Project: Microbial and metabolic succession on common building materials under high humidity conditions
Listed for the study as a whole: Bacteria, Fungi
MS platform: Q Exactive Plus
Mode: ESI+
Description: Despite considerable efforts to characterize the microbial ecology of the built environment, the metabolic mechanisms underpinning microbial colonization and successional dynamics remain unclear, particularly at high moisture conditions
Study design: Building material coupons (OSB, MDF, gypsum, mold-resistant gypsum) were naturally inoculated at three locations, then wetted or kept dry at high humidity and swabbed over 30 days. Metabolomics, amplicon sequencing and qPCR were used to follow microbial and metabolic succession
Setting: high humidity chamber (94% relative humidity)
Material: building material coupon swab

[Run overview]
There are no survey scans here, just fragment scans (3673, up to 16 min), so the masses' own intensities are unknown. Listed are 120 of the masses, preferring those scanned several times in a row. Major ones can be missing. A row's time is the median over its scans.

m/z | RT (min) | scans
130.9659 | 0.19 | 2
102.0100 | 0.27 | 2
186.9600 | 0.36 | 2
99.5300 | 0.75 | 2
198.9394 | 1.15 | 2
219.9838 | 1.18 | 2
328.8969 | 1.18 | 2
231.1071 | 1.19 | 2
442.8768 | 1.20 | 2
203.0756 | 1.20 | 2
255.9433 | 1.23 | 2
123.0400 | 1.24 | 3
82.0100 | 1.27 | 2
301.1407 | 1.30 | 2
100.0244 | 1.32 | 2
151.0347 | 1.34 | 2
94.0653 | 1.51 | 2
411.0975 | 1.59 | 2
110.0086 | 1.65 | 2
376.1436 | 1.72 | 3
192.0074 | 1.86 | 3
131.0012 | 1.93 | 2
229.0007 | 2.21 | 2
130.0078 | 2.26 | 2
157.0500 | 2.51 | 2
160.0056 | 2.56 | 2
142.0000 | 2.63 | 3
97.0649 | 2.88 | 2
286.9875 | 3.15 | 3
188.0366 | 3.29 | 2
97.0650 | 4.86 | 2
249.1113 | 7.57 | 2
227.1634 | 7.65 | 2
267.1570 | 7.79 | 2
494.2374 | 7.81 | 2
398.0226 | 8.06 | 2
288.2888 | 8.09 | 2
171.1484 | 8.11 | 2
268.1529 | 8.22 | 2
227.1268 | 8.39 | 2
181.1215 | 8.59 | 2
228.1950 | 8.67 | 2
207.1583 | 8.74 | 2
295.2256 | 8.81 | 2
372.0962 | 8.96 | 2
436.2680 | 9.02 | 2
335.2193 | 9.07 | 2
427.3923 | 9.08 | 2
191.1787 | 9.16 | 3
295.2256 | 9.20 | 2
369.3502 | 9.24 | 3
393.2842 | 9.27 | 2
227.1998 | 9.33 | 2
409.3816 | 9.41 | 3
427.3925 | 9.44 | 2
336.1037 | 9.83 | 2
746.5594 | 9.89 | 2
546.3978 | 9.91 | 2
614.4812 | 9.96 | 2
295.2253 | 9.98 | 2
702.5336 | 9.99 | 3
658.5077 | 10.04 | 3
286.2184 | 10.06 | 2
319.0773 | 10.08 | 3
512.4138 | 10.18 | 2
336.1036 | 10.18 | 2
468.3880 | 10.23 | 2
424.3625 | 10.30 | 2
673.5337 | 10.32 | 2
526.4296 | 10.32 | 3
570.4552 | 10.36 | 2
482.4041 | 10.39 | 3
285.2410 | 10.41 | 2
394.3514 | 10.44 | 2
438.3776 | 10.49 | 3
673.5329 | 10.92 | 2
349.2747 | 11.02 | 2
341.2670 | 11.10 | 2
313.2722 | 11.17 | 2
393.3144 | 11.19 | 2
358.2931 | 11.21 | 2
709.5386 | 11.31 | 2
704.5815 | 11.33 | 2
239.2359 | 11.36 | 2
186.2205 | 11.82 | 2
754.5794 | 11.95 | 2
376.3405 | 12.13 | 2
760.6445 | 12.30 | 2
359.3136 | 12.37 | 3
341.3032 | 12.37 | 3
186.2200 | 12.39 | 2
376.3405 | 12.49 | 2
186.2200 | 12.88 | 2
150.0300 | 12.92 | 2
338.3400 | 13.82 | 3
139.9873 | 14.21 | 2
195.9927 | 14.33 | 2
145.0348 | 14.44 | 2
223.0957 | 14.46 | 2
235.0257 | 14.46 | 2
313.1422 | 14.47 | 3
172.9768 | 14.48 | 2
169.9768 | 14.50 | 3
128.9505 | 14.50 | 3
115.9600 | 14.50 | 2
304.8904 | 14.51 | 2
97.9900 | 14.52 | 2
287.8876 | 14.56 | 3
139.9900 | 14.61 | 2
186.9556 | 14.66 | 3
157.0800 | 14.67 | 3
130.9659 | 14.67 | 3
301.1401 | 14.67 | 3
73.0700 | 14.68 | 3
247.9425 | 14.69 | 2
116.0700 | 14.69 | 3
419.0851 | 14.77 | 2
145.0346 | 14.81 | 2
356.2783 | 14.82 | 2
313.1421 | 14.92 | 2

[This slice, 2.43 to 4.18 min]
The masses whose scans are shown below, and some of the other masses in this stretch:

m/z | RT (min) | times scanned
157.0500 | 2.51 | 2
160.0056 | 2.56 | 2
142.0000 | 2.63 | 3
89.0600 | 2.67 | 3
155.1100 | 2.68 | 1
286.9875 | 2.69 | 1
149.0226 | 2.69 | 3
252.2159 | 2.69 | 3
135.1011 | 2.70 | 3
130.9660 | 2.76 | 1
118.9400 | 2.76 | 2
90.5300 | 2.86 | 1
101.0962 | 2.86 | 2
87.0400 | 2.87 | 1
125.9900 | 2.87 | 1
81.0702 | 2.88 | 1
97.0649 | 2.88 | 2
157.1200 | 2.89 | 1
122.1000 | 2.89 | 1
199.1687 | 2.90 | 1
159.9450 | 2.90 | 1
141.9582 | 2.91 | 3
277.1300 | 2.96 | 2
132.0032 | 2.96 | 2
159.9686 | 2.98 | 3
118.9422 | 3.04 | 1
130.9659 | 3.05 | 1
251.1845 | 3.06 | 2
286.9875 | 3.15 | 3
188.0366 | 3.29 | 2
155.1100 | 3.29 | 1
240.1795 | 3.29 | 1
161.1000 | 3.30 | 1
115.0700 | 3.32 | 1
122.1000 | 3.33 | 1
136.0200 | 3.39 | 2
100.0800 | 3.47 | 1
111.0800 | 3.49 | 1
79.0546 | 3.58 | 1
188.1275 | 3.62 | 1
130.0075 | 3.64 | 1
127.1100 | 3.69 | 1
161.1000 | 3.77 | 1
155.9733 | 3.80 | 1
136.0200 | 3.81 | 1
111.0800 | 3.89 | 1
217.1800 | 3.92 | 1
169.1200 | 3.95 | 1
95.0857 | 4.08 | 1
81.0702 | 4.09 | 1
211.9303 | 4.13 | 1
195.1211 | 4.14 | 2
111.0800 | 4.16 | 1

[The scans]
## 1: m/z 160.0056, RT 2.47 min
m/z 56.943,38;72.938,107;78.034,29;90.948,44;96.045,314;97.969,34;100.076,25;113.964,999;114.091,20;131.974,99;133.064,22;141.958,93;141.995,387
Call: Ion formula C5H6NO3S+; adduct and structure open.
Peak formulas, by exact mass:
- 141.995 C5H4NO2S+ (H2O lost)
- 131.974 C3H2NO3S+ (C2H4 lost)
- 113.964 C3NO2S+ (C2H6O lost)
- 96.045 C5H6NO+ (O2S lost)

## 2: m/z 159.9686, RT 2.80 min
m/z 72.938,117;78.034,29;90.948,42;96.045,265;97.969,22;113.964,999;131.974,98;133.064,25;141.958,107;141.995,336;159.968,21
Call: Reads as inorganic or metal-containing ion.

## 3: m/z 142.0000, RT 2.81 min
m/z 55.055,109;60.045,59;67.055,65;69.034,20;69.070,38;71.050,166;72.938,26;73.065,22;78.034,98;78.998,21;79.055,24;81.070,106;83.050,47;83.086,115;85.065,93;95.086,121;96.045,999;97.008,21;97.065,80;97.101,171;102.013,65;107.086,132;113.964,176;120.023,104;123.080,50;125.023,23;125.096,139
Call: No confident match or formula.

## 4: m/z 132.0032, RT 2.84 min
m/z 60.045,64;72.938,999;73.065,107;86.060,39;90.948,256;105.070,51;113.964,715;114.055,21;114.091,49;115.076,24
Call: Unknown.

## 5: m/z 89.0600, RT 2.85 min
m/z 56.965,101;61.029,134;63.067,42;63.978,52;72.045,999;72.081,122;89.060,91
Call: Ion formula C4H9O2+; adduct and structure open. A better scan would help confirm this. Much of the strong signal is not assigned to this ion.

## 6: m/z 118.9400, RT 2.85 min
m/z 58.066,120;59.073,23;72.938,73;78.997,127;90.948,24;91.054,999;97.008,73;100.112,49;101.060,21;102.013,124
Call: Unassigned.

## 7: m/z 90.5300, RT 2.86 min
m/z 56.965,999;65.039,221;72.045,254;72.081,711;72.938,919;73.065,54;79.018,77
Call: No annotation.

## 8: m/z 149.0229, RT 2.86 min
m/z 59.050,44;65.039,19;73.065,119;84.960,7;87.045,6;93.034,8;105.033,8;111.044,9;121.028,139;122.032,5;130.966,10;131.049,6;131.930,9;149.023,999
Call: Ion formula C8H5O3+; adduct and structure open.

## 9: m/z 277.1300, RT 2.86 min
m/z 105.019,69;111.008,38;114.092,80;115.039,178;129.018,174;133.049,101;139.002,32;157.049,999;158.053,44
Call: Small ions: 115.039 C5H7O3+, 114.092 C6H12NO+, 105.019 C3H5O4+.

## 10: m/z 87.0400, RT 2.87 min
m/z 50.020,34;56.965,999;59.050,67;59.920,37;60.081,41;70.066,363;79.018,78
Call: Not annotated.

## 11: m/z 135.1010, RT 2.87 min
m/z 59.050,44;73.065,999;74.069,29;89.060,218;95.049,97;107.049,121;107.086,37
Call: [M+H]+ of C6H14O3, probably 2-(2-Ethoxyethoxy)ethanol, CCOCCOCCO. Likely class: Organooxygen compounds.
Peak formulas, by exact mass:
- 89.060 C4H9O2+ (C2H6O lost)
- 73.065 C4H9O+ (piece *CCOCC)
- 59.050 C3H7O+ (C3H8O2 lost)
Candidates for C6H14O3 [M+H]+, with the chance of each:
- 2-(2-Ethoxyethoxy)ethanol, CCOCCOCCO, p=80%
- none of these, p=20%

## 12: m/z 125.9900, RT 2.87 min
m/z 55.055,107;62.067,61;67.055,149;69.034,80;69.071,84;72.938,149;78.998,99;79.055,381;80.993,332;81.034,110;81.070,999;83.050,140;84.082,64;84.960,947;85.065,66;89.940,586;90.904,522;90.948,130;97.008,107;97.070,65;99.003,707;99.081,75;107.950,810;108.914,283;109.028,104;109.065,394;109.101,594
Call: Not annotated.

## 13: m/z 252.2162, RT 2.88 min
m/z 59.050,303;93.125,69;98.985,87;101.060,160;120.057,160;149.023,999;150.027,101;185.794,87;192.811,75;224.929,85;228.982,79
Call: Unassigned.

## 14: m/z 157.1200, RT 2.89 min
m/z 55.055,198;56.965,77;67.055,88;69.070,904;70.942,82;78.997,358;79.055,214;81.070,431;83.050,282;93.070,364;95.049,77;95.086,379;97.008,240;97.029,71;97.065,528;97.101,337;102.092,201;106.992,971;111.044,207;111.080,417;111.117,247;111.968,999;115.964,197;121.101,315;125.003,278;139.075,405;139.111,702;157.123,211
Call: Ion formula C9H17O2+; adduct and structure open.
Peak formulas, by exact mass:
- 157.123 C9H17O2+ (precursor)
- 139.111 C9H15O+ (H2O lost)
- 121.101 C9H13+ (2 H2O lost)
- 111.117 C8H15+ (CH2O2 lost)
- 111.080 C7H11O+ (C2H6O lost)
- 97.101 C7H13+ (C2H4O2 lost)
- 97.065 C6H9O+ (C3H8O lost)
- 95.086 C7H11+ (C2H6O2 lost)
- 95.049 C6H7O+
- 93.070 C7H9+
- 83.050 C5H7O+ (C4H10O lost)
- 81.070 C6H9+ (C3H8O2 lost)
- 79.055 C6H7+
- 69.070 C5H9+ (C4H8O2 lost)
- 67.055 C5H7+ (C4H10O2 lost)
- 55.055 C4H7+

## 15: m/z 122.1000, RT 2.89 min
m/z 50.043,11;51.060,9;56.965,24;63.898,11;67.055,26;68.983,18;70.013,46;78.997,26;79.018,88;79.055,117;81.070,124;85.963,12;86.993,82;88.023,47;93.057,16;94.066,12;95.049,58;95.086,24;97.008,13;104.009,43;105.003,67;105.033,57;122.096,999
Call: No annotation.

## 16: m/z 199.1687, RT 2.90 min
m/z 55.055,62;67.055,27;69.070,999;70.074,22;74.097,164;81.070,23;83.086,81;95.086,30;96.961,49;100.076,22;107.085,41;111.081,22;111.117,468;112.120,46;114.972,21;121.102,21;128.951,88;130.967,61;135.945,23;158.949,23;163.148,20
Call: Ion C12H23O2+, likely [M+H]+ of C12H22O2; structure open.
Peak formulas, by exact mass:
- 111.117 C8H15+ (C4H8O2 lost)
- 107.085 C8H11+
- 83.086 C6H11+
- 69.070 C5H9+
- 55.055 C4H7+

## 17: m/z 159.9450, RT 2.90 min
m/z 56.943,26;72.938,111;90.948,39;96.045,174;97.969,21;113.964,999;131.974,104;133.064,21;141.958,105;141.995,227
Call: Reads as inorganic or metal-containing ion.

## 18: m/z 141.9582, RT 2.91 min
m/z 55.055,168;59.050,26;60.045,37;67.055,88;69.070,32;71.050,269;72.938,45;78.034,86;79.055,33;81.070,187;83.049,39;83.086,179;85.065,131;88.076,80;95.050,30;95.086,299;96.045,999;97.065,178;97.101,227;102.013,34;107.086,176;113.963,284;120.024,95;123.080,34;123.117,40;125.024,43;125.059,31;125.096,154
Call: Precursor loses CO to 113.963.

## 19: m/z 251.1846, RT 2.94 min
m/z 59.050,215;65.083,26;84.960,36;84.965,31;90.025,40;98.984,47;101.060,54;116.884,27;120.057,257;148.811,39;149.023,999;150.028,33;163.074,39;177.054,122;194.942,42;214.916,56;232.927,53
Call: Small ions: 59.050 C3H7O+.

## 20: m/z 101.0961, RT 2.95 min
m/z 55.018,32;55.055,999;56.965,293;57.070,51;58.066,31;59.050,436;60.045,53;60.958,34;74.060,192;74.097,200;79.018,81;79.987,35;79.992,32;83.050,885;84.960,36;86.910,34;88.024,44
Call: Ion formula C6H13O+; adduct and structure open. A better scan would help confirm this.

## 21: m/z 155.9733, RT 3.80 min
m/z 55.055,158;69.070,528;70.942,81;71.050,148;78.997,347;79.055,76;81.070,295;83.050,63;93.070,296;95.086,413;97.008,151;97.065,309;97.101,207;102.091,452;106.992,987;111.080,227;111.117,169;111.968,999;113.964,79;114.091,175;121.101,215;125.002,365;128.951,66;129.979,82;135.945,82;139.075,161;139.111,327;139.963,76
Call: Unassigned.

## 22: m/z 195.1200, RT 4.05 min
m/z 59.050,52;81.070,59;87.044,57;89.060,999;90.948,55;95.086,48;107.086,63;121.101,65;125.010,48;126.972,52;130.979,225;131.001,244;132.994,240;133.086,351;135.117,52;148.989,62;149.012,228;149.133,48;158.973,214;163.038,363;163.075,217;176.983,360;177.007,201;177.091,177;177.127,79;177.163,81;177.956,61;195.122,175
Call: Small ions: 135.117 C10H15+, 121.101 C9H13+, 107.086 C8H11+, 81.070 C6H9+.

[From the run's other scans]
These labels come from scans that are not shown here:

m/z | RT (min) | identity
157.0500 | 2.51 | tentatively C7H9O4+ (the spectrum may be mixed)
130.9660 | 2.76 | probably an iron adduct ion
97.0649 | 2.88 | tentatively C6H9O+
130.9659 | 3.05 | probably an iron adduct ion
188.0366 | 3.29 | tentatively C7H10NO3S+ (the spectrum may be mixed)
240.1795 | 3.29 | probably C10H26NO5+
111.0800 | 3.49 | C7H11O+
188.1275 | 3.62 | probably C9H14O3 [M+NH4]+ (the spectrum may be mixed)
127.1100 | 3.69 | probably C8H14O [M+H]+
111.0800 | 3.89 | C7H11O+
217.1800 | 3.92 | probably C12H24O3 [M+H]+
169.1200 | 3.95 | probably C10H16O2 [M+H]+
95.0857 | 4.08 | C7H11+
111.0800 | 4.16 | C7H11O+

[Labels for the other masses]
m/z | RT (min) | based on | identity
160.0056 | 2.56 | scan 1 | C5H6NO3S+
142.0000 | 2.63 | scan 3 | not assigned
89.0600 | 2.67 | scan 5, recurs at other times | probably C4H9O2+ (the spectrum may be mixed) (perhaps background, or a peak's tail)
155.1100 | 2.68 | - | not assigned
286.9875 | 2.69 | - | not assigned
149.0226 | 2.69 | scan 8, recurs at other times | probably C8H5O3+ (perhaps background, or a peak's tail)
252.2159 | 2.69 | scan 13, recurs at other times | not assigned (perhaps background, or a peak's tail)
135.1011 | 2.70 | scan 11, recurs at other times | likely 2-(2-Ethoxyethoxy)ethanol, C6H14O3 [M+H]+, usually a lab contaminant (perhaps background, or a peak's tail)
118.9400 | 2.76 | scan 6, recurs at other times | not assigned (perhaps background, or a peak's tail)
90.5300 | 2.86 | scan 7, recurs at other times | not assigned (perhaps background, or a peak's tail)
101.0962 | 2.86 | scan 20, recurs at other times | probably C6H13O+ (perhaps background, or a peak's tail)
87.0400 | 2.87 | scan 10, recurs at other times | not assigned (perhaps background, or a peak's tail)
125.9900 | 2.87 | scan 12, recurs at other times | not assigned (perhaps background, or a peak's tail)
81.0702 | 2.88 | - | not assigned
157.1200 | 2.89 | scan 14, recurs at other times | C9H17O2+ (perhaps background, or a peak's tail)
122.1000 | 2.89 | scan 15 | not assigned
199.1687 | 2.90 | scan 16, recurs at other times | probably C12H22O2 [M+H]+ (perhaps background, or a peak's tail)
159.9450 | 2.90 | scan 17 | probably an inorganic or metal-containing ion
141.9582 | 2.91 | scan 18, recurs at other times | not assigned (perhaps background, or a peak's tail)
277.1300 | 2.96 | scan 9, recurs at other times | not assigned (perhaps background, or a peak's tail)
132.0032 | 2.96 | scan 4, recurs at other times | not assigned (perhaps background, or a peak's tail)
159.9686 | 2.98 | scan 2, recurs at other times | probably an inorganic or metal-containing ion (perhaps background, or a peak's tail)
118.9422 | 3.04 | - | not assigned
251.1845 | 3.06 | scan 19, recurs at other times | not assigned (perhaps background, or a peak's tail)
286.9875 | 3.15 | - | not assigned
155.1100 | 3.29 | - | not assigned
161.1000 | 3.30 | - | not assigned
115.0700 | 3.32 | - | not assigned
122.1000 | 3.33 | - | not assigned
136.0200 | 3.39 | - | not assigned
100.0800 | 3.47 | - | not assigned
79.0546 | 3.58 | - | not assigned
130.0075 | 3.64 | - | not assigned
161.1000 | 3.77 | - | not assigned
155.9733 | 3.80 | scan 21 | not assigned
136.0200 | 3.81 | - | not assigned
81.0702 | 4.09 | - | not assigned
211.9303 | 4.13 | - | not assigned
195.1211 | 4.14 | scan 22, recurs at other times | not assigned (perhaps background, or a peak's tail)